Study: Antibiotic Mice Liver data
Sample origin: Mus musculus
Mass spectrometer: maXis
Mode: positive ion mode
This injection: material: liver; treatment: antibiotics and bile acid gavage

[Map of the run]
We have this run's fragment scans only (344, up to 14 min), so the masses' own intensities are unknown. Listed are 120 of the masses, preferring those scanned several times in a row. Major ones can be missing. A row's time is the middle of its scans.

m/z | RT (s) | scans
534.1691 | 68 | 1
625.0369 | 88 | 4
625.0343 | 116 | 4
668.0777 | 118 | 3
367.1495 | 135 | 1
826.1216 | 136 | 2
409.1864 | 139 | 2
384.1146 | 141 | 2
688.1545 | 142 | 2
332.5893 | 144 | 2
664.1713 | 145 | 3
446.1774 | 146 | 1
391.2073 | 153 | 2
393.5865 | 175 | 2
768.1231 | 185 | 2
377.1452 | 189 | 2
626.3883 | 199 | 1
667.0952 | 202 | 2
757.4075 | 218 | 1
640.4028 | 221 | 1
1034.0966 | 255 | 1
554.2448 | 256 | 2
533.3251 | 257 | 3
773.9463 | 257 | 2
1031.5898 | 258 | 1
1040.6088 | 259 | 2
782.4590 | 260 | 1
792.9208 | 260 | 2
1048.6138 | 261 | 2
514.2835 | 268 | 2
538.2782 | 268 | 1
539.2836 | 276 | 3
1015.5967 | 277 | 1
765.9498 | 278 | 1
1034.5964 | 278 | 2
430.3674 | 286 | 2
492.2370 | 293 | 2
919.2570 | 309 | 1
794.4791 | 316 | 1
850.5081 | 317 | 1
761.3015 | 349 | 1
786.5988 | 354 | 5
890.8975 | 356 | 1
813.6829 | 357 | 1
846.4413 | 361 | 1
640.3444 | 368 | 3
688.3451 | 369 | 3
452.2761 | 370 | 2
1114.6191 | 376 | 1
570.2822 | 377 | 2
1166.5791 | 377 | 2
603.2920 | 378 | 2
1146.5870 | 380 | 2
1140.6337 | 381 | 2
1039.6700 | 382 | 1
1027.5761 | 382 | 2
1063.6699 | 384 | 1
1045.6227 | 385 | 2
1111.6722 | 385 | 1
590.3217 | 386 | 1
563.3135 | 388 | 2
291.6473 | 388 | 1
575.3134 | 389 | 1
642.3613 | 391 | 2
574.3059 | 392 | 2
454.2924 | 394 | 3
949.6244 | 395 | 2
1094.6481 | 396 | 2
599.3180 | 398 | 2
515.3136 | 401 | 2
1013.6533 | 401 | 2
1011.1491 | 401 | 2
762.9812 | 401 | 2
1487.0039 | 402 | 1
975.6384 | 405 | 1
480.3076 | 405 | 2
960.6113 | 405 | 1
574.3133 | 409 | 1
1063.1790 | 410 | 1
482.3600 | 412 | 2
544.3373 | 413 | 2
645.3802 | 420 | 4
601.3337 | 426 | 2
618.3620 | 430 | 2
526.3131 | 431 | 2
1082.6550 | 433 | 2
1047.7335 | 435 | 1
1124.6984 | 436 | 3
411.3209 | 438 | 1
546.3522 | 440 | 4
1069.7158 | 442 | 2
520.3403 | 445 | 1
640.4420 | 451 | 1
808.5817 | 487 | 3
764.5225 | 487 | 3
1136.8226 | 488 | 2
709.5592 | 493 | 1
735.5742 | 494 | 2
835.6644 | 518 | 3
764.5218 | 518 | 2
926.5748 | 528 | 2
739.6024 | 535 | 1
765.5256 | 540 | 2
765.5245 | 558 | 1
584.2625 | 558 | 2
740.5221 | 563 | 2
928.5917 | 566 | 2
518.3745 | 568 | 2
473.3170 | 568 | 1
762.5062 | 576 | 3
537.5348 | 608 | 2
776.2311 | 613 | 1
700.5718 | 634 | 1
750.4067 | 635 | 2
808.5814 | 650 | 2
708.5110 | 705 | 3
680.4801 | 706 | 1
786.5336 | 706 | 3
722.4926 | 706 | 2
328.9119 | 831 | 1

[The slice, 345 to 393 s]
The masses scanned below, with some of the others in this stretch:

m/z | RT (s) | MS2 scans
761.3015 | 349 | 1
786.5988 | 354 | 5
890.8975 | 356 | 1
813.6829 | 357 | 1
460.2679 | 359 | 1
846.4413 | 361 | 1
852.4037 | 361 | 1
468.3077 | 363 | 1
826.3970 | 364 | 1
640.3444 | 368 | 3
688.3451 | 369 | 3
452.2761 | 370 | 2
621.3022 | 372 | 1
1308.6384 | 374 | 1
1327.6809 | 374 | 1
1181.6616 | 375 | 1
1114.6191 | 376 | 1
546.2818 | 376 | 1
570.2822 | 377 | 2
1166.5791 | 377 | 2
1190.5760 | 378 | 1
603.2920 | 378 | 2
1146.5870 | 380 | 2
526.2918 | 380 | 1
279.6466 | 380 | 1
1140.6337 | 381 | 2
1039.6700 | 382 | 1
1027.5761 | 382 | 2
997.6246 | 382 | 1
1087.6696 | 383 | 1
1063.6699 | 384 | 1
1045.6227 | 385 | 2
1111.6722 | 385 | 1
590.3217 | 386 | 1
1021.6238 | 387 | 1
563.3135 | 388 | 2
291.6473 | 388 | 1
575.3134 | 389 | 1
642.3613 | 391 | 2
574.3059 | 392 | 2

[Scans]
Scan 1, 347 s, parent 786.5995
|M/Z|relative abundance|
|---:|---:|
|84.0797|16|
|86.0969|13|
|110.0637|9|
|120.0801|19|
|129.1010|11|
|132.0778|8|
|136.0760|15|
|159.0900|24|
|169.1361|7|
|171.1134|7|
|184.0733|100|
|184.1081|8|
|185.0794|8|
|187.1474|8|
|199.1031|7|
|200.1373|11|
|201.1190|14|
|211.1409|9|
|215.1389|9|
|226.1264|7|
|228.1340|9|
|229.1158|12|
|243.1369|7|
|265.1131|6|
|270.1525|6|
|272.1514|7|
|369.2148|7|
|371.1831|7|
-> Fragments are those of a phosphatidylcholine. Mass fits PC 36:2, C44H84NO8P, as [M+H]+.
Peak formulas, by exact mass:
- 84.0797: C5H10N+
- 86.0969: C5H12N+
- 120.0801: C8H10N+
- 136.0760: C8H10NO+
- 184.1081: C6H19NO3P+
- 187.1474: C14H19+
- 243.1369: C16H19O2+

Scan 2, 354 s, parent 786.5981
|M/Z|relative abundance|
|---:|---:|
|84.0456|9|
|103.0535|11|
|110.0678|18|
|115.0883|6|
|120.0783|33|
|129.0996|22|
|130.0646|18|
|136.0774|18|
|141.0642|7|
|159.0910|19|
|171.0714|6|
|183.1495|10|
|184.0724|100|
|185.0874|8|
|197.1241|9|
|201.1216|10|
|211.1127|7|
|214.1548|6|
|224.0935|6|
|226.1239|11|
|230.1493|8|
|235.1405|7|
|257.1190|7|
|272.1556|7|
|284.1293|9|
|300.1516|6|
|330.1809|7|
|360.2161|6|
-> PC 36:2, C44H84NO8P, [M+H]+; phosphatidylcholine by its class-specific fragments.
Peak formulas, by exact mass:
- 103.0535: C8H7+
- 130.0646: C9H8N+
- 330.1809: C16H29NO4P+
- 360.2161: C21H30NO4+

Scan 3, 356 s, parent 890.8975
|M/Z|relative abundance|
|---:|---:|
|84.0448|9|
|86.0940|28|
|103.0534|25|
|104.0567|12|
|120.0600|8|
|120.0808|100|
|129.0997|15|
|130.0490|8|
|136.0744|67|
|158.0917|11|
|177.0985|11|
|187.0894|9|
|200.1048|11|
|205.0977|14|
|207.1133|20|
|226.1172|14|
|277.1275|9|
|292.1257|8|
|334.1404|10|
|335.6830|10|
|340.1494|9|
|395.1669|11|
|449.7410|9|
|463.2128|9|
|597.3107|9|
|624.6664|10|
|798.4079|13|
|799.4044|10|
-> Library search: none. No confident formula. By mass alone: 158.0917 C6H12N3O2+, 130.0490 C5H8NO3+, 120.0808 C8H10N+, 103.0534 C8H7+, 84.0448 C4H6NO+. Possible markers: 120.0808 (phenylalanine immonium).

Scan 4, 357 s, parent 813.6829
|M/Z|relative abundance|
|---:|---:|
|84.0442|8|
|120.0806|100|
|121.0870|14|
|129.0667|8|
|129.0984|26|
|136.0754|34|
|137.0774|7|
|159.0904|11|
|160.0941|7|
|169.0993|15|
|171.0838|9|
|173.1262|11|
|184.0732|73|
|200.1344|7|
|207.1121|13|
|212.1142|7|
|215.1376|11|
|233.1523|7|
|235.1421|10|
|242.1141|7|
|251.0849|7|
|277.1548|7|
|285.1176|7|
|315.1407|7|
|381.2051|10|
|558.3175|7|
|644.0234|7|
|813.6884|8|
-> Ion C47H94N2O6P+, likely [M+H]+ of C47H93N2O6P; structure open. (p = 0.76). Likely class: Sphingolipids.
Peak formulas, by exact mass:
- 84.0442: C4H6NO+
- 120.0806: C8H10N+
- 136.0754: C8H10NO+
- 159.0904: C10H11N2+
- 207.1121: C11H15N2O2+
- 215.1376: C10H19N2O3+
- 233.1523: C15H21O2+
- 242.1141: C8H21NO5P+
- 813.6884: C47H94N2O6P+ precursor

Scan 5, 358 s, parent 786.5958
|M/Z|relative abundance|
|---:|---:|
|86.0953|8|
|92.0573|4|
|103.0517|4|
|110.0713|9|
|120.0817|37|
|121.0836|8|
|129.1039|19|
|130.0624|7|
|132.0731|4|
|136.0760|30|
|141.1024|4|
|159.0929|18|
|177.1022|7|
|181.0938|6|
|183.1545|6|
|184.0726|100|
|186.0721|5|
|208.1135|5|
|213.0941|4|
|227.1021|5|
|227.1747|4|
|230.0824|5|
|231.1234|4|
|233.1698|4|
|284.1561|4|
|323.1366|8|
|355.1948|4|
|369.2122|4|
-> Level 3: PC 36:2 | C44H84NO8P | [M+H]+. Only the total of carbons and double bonds is known.
Peak formulas, by exact mass:
- 86.0953: C5H12N+
- 136.0760: C8H10NO+

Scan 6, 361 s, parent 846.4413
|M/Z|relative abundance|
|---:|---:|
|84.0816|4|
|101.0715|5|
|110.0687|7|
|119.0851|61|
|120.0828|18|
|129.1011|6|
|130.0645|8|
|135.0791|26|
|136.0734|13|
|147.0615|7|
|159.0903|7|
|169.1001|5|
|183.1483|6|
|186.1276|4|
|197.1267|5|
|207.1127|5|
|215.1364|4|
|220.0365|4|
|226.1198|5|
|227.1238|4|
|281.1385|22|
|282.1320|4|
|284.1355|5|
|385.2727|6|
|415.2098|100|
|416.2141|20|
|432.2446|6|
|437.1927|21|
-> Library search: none. No confident formula. By mass alone: 169.1001 C13H13+, 130.0645 C9H8N+, 119.0851 C9H11+.

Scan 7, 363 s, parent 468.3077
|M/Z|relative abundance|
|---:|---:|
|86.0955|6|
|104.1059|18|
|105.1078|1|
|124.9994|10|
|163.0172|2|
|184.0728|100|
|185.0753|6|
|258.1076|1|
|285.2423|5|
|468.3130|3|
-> [M+H]+ of LPC 14:0, C22H46NO7P (rule-based lipid annotation).
Peak formulas, by exact mass:
- 86.0955: C5H12N+
- 104.1059: C5H14NO+
- 124.9994: C2H6O4P+
- 285.2423: C17H33O3+

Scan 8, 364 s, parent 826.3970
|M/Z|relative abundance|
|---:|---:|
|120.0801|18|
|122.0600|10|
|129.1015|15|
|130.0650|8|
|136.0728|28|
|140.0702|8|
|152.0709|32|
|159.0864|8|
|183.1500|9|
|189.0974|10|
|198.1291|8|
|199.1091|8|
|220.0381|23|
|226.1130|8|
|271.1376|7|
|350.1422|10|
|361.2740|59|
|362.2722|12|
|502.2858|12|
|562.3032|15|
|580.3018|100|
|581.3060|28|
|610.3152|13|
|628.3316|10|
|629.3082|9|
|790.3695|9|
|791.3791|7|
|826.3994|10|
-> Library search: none. No confident formula. By mass alone: 140.0702 C7H10NO2+, 130.0650 C9H8N+, 122.0600 C7H8NO+, 120.0801 C8H10N+. Possible markers: 120.0801 (phenylalanine immonium).

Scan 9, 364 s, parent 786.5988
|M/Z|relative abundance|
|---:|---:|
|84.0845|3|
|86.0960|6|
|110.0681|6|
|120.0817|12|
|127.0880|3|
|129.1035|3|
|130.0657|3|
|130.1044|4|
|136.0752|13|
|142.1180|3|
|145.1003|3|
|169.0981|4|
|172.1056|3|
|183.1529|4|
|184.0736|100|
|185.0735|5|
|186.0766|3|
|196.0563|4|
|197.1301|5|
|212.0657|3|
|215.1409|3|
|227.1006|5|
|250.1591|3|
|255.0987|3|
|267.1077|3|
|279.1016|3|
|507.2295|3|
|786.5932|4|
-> PC 36:2, C44H84NO8P, [M+H]+; phosphatidylcholine by its class-specific fragments.
Peak formulas, by exact mass:
- 86.0960: C5H12N+
- 136.0752: C8H10NO+
- 197.1301: C8H22O3P+
- 786.5932: C44H85NO8P+ precursor

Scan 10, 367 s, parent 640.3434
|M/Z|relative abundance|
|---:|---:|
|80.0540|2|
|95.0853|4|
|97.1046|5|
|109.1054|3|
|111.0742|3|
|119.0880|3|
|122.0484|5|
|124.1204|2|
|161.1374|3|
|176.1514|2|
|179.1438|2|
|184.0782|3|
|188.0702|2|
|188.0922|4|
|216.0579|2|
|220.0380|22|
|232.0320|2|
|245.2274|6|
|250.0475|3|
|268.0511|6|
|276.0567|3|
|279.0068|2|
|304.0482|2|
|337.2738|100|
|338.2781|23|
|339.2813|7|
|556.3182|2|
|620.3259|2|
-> The ion is C29H55NO12P+. (p = 1.00). Likely class: Glycerophospholipids.
Peak formulas, by exact mass:
- 95.0853: C7H11+
- 337.2738: C21H37O3+

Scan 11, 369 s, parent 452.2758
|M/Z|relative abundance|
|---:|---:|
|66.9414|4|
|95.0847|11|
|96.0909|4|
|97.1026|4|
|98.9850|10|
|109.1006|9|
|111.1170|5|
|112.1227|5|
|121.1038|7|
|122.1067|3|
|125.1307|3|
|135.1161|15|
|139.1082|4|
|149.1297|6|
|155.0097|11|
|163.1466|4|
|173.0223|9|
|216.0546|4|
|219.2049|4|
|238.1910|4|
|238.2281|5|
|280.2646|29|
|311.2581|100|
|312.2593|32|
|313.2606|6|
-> [M+H]+ of LPE 16:1, C21H42NO7P (rule-based lipid annotation).
Peak formulas, by exact mass:
- 95.0847: C7H11+
- 109.1006: C8H13+
- 111.1170: C8H15+
- 135.1161: C10H15+
- 155.0097: C3H8O5P+
- 311.2581: C19H35O3+

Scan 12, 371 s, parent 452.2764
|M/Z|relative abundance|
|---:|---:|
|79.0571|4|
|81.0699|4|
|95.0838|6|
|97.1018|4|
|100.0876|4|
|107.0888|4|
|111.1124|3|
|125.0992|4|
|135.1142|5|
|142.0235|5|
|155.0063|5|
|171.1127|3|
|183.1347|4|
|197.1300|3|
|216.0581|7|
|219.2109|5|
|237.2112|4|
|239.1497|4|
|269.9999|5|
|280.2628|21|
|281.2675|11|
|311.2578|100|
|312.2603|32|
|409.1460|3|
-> lysophosphatidylethanolamine; LPE 16:1; C21H42NO7P; [M+H]+.
Peak formulas, by exact mass:
- 219.2109: C16H27+
- 280.2628: C18H34NO+
- 311.2578: C19H35O3+

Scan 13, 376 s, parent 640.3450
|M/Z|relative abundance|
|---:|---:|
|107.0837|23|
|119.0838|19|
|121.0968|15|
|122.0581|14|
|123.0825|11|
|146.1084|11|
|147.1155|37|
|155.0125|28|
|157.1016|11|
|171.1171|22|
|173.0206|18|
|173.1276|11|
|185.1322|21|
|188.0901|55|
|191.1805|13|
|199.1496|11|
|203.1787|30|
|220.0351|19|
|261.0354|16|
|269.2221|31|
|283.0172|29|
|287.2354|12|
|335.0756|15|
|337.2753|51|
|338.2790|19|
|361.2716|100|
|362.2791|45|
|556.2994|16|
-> Ion C29H55NO12P+, likely [M+H]+ of C29H54NO12P; structure open. (p = 0.83). Likely class: Glycerophospholipids. A better scan would help confirm this.
Peak formulas, by exact mass:
- 147.1155: C11H15+
- 157.1016: C12H13+
- 171.1171: C13H15+
- 173.0206: C3H10O6P+
- 185.1322: C14H17+
- 203.1787: C15H23+
- 220.0351: C11H8O5+•
- 261.0354: C6H14O9P+
- 287.2354: C20H31O+
- 335.0756: C16H15O8+
- 337.2753: C24H35N+•
- 361.2716: C23H37O3+
- 362.2791: C19H41NO3P+
Structure candidates for C29H54NO12P [M+H]+, most likely first:
- 0.15 CCCCCC=CCC=CCCCCCCCC(=O)OC(CO)COP(=O)(O)OCCNCC1(O)OCC(O)C(O)C1O
- 0.14 CCCCCC=CCC=CCCCCCCCC(=O)OCC(O)COP(=O)(O)OCCNCC1(O)OCC(O)C(O)C1O
- 0.71 not listed

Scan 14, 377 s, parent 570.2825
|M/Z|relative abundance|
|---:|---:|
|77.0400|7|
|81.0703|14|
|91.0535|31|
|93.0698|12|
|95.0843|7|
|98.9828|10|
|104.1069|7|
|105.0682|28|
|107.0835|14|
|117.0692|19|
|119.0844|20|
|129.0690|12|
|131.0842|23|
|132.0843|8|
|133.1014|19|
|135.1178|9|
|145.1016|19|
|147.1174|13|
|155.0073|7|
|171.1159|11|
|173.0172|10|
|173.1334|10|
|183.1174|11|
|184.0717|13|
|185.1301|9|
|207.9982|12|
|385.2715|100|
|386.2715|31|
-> Tentative: LPS 22:6 (C28H44NO9P, [M+H]+). Belongs to lysophosphatidylserine.
Peak formulas, by exact mass:
- 91.0535: C7H7+
- 93.0698: C7H9+
- 95.0843: C7H11+
- 117.0692: C9H9+
- 119.0844: C9H11+
- 129.0690: C10H9+
- 131.0842: C10H11+
- 133.1014: C10H13+
- 145.1016: C11H13+
- 171.1159: C13H15+

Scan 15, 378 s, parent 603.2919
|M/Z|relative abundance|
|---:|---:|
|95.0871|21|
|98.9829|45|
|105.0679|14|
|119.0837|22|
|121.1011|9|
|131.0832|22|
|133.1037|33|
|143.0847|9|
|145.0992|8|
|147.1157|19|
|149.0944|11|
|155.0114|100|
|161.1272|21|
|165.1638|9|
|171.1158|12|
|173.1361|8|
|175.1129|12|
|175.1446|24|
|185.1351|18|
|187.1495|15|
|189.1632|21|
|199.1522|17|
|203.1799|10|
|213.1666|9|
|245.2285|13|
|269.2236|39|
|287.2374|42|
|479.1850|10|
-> Tentative composition C29H48O11P+. A better scan would help confirm this.

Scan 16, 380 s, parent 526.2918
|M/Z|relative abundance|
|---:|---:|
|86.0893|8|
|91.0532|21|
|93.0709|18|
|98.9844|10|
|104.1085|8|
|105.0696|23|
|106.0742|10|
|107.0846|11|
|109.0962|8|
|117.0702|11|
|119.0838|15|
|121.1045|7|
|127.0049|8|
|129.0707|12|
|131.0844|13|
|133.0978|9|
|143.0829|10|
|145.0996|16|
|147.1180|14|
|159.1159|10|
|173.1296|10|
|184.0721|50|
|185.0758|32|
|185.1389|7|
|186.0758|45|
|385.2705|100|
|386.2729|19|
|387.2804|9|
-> The ion is C27H45NO7P+.

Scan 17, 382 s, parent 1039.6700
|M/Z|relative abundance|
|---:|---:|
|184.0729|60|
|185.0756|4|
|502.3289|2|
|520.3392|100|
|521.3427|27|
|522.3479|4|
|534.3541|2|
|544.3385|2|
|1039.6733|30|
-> Tentative composition C52H101N2O14P2+. Much of the strong signal is not assigned to this ion.

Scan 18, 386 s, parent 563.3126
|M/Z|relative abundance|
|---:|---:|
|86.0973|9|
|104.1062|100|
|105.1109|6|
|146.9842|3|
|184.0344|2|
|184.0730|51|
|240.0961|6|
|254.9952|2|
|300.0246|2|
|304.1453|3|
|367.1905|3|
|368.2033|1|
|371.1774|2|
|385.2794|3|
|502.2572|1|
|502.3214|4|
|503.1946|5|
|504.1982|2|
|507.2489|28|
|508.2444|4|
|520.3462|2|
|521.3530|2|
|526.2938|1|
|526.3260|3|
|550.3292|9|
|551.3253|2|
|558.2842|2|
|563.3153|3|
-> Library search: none. No confident formula. Neutral losses: C4H8 to 507.2489. By mass alone: 104.1062 C5H14NO+. Possible markers: 104.1062 (choline).

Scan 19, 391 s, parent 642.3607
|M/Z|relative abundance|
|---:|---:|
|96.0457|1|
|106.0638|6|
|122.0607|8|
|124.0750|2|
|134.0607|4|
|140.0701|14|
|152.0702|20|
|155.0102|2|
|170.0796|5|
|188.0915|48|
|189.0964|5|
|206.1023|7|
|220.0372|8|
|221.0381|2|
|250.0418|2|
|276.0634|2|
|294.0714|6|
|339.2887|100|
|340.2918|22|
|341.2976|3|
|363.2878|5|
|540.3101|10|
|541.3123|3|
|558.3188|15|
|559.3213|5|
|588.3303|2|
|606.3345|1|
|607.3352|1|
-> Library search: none. No confident formula. By mass alone: 152.0702 C8H10NO2+, 140.0701 C7H10NO2+.

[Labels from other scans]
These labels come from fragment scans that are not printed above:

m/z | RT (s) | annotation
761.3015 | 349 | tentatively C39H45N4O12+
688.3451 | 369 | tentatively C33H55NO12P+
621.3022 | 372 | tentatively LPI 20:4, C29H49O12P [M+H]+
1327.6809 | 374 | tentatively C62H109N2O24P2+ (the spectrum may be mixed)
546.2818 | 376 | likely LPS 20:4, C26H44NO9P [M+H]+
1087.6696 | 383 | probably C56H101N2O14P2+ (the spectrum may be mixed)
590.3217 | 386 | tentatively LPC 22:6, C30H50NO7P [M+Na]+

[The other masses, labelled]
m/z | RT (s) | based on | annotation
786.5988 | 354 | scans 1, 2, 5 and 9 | PC 36:2, C44H84NO8P [M+H]+
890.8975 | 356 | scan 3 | unassigned
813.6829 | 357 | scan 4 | probably C47H93N2O6P [M+H]+
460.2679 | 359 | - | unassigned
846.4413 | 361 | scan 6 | unassigned
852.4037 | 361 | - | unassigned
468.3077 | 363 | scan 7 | LPC 14:0, C22H46NO7P [M+H]+
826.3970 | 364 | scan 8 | unassigned
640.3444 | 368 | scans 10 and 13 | probably C29H54NO12P [M+H]+
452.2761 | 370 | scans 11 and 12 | LPE 16:1, C21H42NO7P [M+H]+
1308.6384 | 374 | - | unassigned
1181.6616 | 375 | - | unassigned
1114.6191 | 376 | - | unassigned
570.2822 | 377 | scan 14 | tentatively LPS 22:6 or an isomer, C28H44NO9P [M+H]+
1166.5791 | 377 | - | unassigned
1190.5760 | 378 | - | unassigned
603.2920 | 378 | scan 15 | tentatively C29H48O11P+
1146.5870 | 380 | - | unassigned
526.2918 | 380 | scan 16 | probably C27H45NO7P+
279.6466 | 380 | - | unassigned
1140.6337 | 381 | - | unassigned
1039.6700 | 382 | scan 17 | tentatively C52H101N2O14P2+ (the spectrum may be mixed)
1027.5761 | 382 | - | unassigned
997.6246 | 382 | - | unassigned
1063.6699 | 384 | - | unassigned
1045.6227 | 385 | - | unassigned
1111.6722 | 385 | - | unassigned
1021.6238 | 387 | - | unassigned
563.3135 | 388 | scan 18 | unassigned
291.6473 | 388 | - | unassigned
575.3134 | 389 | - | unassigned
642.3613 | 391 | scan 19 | unassigned
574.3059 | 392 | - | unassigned